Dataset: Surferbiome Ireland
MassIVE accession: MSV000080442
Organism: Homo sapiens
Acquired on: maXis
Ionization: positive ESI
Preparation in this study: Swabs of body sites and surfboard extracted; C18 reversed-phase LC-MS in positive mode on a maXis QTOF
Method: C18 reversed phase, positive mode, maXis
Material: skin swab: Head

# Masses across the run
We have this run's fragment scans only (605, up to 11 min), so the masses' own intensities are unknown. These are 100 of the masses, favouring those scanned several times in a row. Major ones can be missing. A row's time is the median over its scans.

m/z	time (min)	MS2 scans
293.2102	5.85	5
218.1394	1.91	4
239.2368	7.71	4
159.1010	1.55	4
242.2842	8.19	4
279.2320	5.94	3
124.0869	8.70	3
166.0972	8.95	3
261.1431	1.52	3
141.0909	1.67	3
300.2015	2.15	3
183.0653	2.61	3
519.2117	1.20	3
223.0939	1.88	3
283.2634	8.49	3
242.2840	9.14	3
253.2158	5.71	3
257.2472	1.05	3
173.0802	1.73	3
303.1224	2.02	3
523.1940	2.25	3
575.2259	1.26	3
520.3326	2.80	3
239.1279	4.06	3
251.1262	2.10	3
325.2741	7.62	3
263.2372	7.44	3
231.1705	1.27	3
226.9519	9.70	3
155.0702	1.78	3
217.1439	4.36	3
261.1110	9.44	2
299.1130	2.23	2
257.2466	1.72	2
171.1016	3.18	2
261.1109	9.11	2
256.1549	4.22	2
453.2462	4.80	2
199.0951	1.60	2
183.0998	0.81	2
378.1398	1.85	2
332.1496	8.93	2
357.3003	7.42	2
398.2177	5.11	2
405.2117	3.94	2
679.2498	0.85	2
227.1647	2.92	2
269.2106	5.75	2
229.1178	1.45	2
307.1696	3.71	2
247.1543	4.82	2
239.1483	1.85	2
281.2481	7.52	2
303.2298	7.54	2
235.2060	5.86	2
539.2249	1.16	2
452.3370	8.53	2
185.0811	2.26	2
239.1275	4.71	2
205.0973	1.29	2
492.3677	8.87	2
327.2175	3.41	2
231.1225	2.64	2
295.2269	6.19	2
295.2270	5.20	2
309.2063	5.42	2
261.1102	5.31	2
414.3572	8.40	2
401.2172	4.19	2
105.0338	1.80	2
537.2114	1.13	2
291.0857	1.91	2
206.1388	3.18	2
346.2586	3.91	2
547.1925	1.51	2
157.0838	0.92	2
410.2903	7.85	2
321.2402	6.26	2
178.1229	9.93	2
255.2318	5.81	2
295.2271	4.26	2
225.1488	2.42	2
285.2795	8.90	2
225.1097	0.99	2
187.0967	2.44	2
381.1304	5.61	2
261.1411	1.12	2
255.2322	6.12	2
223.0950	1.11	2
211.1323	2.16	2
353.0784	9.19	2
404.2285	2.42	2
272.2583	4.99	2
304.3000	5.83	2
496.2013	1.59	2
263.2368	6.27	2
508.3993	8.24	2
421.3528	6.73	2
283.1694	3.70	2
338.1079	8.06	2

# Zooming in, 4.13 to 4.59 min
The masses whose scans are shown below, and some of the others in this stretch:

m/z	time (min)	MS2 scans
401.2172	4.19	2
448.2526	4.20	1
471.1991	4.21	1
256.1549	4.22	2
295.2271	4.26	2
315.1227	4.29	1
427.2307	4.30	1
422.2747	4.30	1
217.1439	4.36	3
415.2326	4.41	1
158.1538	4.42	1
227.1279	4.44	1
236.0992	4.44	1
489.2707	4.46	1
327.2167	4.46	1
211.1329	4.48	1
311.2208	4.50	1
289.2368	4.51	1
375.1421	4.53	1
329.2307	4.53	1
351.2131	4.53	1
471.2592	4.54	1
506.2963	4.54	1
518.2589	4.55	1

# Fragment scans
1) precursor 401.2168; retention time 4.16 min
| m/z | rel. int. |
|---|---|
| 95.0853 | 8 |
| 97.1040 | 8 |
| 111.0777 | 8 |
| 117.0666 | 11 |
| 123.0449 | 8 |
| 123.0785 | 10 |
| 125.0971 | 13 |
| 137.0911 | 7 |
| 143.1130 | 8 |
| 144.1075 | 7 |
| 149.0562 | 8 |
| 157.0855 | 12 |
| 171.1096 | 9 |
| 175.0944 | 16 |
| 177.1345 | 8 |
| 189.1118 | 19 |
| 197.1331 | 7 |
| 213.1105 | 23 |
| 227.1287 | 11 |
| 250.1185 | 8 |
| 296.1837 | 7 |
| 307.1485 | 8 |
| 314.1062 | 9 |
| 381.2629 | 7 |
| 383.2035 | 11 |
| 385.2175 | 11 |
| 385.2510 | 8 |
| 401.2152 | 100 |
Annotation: Best ion formula, uncertain: C20H33O8+. This scan alone may not settle the call.

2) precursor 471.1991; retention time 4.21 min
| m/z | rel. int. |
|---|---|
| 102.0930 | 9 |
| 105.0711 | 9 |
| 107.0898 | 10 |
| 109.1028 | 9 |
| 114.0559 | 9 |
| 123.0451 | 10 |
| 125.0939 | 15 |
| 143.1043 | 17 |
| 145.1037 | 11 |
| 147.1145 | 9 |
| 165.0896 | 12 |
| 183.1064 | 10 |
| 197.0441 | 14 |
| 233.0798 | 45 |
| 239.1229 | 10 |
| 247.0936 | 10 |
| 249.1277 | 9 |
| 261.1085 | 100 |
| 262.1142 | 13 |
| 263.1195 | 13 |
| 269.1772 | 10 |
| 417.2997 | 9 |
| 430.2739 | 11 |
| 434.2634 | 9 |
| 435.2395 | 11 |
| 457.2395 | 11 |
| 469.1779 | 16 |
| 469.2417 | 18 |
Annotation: Best ion formula, uncertain: C24H32NaO8+. (p = 0.80).
Chance of each structure for C24H32O8 [M+Na]+: c1ccc2c(c1)OCCOCCOCCOc1ccccc1OCCOCCOCCO2 10%; other 90%
Peak formulas, by exact mass: m/z 123.0451 C7H7O2+; m/z 125.0939 C6H14NaO+; m/z 165.0896 C8H14NaO2+; m/z 197.0441 C9H9O5+; m/z 247.0936 C12H16NaO4+; m/z 249.1277 C18H17O+; m/z 261.1085 C13H18NaO4+

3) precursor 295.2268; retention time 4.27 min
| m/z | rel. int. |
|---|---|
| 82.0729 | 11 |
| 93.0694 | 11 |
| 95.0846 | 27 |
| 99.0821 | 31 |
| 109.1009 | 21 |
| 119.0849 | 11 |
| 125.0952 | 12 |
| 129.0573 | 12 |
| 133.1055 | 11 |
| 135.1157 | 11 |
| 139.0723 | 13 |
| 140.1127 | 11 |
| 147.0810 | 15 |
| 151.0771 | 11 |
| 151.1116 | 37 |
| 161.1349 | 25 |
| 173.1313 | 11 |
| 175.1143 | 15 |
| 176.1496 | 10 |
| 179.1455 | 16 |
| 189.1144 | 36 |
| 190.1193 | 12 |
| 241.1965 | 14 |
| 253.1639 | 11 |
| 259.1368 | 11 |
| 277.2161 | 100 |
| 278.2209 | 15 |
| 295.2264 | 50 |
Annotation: Composition C18H31O3+; not identified further.

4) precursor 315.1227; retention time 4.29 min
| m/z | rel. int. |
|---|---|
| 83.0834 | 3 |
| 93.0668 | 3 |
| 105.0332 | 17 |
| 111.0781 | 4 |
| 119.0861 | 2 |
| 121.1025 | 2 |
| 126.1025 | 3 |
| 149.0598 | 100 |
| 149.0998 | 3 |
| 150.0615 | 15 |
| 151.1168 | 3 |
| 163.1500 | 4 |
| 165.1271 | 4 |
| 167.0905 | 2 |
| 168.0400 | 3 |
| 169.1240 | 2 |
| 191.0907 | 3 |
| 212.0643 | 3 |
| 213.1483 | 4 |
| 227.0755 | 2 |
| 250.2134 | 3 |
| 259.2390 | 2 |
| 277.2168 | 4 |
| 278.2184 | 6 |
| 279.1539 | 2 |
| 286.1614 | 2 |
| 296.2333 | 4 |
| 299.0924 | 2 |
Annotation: Ion C18H19O5+, likely [M+H]+ of C18H18O5; structure open. This scan alone may not settle the call. (p = 0.83).
Chance of each structure for C18H18O5 [M+H]+: Diethylene glycol dibenzoate, O=C(OCCOCCOC(=O)c1ccccc1)c1ccccc1 29%; other 71%
Peak formulas, by exact mass: m/z 105.0332 C7H5O+; m/z 149.0598 C9H9O2+

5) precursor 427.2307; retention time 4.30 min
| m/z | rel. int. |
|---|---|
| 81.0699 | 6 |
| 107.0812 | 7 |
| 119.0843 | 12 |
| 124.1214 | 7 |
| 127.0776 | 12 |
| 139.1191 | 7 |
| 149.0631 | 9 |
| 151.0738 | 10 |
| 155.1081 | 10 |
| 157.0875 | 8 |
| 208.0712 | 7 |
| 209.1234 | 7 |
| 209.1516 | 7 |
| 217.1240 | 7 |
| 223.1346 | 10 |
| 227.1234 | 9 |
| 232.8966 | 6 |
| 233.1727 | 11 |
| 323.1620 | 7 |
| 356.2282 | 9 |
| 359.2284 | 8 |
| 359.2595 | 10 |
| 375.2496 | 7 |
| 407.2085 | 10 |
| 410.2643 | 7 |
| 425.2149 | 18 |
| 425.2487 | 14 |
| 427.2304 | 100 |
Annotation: Composition C20H36NaO8+; not identified further. Another ion of the same compound would help confirm this.

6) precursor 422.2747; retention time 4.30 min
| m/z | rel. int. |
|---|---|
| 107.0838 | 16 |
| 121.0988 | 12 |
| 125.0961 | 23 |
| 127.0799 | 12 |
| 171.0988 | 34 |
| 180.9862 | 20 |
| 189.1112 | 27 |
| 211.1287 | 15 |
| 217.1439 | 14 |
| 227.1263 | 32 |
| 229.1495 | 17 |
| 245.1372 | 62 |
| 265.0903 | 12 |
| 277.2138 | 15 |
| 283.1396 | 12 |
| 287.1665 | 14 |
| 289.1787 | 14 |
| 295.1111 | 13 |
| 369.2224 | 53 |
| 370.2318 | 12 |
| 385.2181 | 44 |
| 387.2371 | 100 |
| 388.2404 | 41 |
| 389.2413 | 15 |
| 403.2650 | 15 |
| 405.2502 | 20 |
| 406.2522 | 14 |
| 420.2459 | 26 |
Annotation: Composition C20H40NO8+; not identified further. This scan alone may not settle the call.

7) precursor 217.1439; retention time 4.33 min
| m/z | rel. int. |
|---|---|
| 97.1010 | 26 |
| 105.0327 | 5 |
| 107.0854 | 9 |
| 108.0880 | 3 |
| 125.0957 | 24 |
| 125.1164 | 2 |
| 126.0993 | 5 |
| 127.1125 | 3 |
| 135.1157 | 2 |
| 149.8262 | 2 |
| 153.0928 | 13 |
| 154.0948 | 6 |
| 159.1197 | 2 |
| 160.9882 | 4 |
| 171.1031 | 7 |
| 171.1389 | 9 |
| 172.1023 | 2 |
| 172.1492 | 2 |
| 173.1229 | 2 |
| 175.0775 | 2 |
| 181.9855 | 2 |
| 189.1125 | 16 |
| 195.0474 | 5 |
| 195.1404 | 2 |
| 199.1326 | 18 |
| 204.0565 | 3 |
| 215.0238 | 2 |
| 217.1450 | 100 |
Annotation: Ion C11H21O4+, likely [M+H]+ of C11H20O4; structure open. (p = 0.83).
Chance of each structure for C11H20O4 [M+H]+: azelaic acid monoethyl ester, CCOC(=O)CCCCCCCC(=O)O 38%; other 62%
Peak formulas, by exact mass: m/z 97.1010 C7H13+; m/z 105.0327 C7H5O+; m/z 107.0854 C8H11+; m/z 125.0957 C8H13O+ (C3H8O3 lost); m/z 127.1125 C8H15O+ (C3H6O3 lost); m/z 171.1389 C10H19O2+ (CH2O2 lost); m/z 189.1125 C9H17O4+ (C2H4 lost); m/z 199.1326 C11H19O3+ (H2O lost); m/z 217.1450 precursor

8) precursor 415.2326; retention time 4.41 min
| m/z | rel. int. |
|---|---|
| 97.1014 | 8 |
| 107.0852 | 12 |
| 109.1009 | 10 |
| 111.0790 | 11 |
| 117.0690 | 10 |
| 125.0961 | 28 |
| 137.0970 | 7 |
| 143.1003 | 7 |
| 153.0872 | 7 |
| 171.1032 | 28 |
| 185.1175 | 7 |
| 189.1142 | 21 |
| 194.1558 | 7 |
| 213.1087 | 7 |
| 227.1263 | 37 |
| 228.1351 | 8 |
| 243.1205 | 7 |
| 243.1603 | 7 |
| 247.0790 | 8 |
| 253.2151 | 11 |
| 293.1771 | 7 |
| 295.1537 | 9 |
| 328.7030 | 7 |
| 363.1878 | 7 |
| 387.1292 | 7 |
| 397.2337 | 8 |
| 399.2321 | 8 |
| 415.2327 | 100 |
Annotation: Best ion formula, uncertain: C21H35O8+. Possibly formed in the source.

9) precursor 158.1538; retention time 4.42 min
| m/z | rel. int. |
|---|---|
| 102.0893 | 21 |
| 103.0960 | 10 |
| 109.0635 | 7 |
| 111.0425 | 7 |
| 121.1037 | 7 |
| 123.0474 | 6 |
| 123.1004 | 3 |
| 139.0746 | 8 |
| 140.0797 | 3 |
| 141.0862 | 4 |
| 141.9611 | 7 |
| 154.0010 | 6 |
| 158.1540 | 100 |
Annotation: Best ion formula, uncertain: C9H20NO+. This scan alone may not settle the call.

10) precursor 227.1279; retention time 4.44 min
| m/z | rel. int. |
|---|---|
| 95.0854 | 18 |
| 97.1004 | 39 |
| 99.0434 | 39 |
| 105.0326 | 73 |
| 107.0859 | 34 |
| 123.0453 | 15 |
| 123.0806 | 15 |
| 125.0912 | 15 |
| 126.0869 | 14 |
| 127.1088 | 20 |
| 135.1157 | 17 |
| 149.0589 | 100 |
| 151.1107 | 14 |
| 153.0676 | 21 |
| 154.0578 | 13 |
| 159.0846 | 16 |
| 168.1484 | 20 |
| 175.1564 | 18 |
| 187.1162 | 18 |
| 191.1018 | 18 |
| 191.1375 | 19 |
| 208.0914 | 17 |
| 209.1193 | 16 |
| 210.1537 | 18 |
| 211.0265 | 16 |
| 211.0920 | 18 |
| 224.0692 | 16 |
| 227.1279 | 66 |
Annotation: Composition C12H19O4+; not identified further.

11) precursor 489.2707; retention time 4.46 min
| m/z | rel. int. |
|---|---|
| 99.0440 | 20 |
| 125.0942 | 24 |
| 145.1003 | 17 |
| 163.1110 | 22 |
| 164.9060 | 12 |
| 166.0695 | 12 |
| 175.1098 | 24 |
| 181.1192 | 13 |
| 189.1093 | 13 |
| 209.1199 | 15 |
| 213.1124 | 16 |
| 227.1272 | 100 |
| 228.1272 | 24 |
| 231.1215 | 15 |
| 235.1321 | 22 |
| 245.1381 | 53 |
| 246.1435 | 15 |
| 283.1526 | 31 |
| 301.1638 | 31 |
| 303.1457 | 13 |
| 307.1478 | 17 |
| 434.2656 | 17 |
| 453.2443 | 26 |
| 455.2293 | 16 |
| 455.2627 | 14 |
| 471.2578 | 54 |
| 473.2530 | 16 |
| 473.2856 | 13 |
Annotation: Best ion formula, uncertain: C24H41O10+. (p = 0.60).
Peak formulas, by exact mass: m/z 99.0440 C5H7O2+; m/z 145.1003 C11H13+; m/z 163.1110 C11H15O+; m/z 213.1124 C11H17O4+; m/z 227.1272 C12H19O4+; m/z 231.1215 C11H19O5+; m/z 235.1321 C14H19O3+; m/z 245.1381 C12H21O5+; m/z 283.1526 C15H23O5+; m/z 301.1638 C15H25O6+; m/z 303.1457 C14H23O7+; m/z 455.2293 C23H35O9+; m/z 471.2578 C24H39O9+ (H2O lost)

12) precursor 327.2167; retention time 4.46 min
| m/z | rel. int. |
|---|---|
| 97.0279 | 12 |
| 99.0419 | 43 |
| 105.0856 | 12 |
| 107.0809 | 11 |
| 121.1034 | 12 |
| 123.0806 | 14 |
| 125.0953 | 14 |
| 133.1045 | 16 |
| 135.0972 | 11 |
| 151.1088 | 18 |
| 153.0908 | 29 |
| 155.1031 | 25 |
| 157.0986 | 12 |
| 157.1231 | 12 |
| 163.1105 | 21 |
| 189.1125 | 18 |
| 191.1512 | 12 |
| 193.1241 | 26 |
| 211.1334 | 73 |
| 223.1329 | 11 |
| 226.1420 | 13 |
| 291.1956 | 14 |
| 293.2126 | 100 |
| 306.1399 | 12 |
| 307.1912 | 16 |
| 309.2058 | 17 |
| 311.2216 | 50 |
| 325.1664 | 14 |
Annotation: Best ion formula, uncertain: C18H31O5+.

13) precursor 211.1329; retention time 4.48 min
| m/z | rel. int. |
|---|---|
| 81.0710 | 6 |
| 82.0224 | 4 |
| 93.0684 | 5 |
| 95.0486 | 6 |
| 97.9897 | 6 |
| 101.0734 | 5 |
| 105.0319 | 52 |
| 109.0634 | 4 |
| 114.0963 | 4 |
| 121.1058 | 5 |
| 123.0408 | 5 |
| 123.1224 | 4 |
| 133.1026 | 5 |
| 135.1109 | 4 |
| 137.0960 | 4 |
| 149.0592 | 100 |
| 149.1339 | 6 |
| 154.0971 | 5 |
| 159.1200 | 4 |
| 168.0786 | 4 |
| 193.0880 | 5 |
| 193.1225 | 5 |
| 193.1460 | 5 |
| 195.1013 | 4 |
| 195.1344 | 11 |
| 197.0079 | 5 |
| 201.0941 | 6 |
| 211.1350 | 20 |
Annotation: Ion C12H19O3+, likely [M+H]+ of C12H18O3; structure open. This scan alone may not settle the call. (p = 0.75).
Peak formulas, by exact mass: m/z 95.0486 C6H7O+; m/z 137.0960 C9H13O+ (C3H6O2 lost); m/z 149.0592 C9H9O2+; m/z 193.1225 C12H17O2+ (H2O lost); m/z 211.1350 precursor

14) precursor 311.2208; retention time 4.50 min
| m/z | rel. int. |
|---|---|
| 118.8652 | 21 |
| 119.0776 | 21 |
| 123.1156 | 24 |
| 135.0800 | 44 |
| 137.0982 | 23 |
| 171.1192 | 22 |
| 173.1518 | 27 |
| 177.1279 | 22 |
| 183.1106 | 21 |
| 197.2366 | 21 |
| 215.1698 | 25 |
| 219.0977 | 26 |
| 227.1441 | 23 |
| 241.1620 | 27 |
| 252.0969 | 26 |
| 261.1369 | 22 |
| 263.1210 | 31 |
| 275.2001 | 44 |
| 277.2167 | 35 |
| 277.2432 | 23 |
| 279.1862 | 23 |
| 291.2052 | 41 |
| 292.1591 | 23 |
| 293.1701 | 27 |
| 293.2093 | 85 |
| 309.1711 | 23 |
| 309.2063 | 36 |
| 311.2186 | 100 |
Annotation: Mass differences fit H2O to 293.2093, 2 H2O to 275.2001. Tentative formulas, best first: C18H31O4+ 0.70. Assuming C18H31O4+: fragment formulas: 293.2093 C18H29O3+, 275.2001 C18H27O2+, 227.1441 C16H19O+, 177.1279 C12H17O+, 135.0800 C9H11O+.

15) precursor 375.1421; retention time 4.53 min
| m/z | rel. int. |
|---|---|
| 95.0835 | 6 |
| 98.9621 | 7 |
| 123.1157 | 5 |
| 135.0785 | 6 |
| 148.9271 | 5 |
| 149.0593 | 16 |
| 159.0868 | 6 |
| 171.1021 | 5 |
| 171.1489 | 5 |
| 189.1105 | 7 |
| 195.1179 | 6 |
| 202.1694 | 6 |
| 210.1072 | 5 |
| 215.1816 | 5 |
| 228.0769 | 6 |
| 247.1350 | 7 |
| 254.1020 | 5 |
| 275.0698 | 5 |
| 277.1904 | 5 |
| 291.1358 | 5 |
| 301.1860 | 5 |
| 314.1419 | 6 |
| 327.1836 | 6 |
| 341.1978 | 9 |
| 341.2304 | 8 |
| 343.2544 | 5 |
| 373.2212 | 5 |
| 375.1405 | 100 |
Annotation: Best ion formula, uncertain: C18H24NaO7+.

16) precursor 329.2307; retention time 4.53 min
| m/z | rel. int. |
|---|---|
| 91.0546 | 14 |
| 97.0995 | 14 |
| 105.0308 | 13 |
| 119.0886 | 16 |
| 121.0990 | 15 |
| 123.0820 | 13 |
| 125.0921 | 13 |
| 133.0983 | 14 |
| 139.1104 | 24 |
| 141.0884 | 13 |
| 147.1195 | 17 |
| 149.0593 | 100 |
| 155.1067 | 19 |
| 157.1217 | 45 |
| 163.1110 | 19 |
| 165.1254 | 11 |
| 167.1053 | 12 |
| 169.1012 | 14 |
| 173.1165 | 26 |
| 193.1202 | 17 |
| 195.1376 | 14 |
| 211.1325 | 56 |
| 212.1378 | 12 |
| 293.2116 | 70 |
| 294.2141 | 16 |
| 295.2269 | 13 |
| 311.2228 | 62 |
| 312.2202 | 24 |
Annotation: Composition C18H33O5+; not identified further. (p = 0.98).
Peak formulas, by exact mass: m/z 91.0546 C7H7+; m/z 149.0593 C9H9O2+; m/z 155.1067 C9H15O2+; m/z 157.1217 C9H17O2+; m/z 163.1110 C11H15O+; m/z 169.1012 C13H13+; m/z 173.1165 C9H17O3+; m/z 195.1376 C12H19O2+; m/z 211.1325 C12H19O3+; m/z 293.2116 C18H29O3+ (2 H2O lost); m/z 311.2228 C18H31O4+ (H2O lost)

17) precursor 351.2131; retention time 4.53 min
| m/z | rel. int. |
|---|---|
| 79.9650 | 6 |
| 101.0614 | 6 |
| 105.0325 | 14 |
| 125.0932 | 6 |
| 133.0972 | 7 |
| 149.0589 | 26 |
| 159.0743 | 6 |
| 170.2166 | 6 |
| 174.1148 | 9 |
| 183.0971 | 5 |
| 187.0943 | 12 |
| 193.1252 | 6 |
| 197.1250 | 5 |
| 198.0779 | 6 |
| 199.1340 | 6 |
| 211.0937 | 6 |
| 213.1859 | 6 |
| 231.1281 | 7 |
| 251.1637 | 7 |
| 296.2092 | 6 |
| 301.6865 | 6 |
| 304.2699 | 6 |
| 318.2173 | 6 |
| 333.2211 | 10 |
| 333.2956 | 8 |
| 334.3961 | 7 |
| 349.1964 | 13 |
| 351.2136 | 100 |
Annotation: Best ion formula, uncertain: C18H32NaO5+. Another ion of the same compound would help confirm this.

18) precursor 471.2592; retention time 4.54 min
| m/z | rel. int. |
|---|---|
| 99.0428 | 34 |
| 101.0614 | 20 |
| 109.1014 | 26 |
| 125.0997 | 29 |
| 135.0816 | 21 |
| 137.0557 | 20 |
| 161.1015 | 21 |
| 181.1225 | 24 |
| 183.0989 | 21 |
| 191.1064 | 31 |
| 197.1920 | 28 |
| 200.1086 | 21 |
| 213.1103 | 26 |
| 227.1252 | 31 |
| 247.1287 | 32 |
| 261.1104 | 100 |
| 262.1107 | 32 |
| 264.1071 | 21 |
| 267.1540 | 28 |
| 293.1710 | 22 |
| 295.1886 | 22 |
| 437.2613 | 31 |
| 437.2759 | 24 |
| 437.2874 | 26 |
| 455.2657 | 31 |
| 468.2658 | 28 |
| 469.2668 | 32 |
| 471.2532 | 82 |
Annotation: Low-mass fragments fit 109.1014 C8H13+.

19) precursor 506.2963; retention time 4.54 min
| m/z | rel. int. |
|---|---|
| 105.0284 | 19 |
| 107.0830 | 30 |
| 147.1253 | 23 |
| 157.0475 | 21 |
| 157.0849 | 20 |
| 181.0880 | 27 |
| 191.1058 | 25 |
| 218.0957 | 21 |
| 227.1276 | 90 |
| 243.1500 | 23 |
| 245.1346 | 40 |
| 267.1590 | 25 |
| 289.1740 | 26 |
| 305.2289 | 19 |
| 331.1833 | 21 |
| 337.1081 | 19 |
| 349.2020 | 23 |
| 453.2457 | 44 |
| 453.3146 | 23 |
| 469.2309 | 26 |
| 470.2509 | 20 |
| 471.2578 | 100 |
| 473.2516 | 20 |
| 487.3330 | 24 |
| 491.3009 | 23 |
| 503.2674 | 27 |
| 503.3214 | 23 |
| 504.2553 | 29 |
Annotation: Best ion formula, uncertain: C24H44NO10+. Another ion of the same compound would help confirm this.

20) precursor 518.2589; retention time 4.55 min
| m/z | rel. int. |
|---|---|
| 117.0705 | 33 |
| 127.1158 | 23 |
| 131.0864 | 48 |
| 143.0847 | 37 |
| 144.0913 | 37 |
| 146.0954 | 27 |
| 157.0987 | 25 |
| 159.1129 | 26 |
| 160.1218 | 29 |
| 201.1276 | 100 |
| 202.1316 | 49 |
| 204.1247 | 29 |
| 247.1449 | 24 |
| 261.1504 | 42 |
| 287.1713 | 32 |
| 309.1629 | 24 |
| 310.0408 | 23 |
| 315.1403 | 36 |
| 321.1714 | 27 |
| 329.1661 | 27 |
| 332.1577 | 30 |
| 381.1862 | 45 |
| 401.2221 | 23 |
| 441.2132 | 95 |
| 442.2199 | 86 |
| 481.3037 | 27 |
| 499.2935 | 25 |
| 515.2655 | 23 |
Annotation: Low-mass fragments fit 143.0847 C11H11+, 131.0864 C10H11+, 117.0705 C9H9+.

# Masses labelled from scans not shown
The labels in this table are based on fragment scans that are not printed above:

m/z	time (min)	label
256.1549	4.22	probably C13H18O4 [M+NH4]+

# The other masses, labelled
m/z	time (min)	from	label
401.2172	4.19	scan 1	tentatively C20H33O8+
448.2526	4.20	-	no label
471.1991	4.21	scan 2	tentatively C24H32NaO8+
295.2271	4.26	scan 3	probably C18H31O3+
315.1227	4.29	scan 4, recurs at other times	probably C18H18O5 [M+H]+ (perhaps background, or a peak's tail)
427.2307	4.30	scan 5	probably C20H36NaO8+
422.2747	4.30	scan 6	probably C20H40NO8+
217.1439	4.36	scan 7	probably C11H20O4 [M+H]+
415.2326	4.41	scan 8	tentatively C21H35O8+
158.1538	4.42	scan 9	tentatively C9H20NO+
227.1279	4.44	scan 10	probably C12H19O4+
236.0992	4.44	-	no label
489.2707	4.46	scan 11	tentatively C24H41O10+
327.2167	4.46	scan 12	tentatively C18H31O5+
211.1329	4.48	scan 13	probably C12H18O3 [M+H]+
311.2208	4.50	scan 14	no label
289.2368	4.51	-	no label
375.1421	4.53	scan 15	tentatively C18H24NaO7+
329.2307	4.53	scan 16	C18H33O5+
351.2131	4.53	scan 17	tentatively C18H32NaO5+
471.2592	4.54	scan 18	no label
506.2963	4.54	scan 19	tentatively C24H44NO10+
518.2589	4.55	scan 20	no label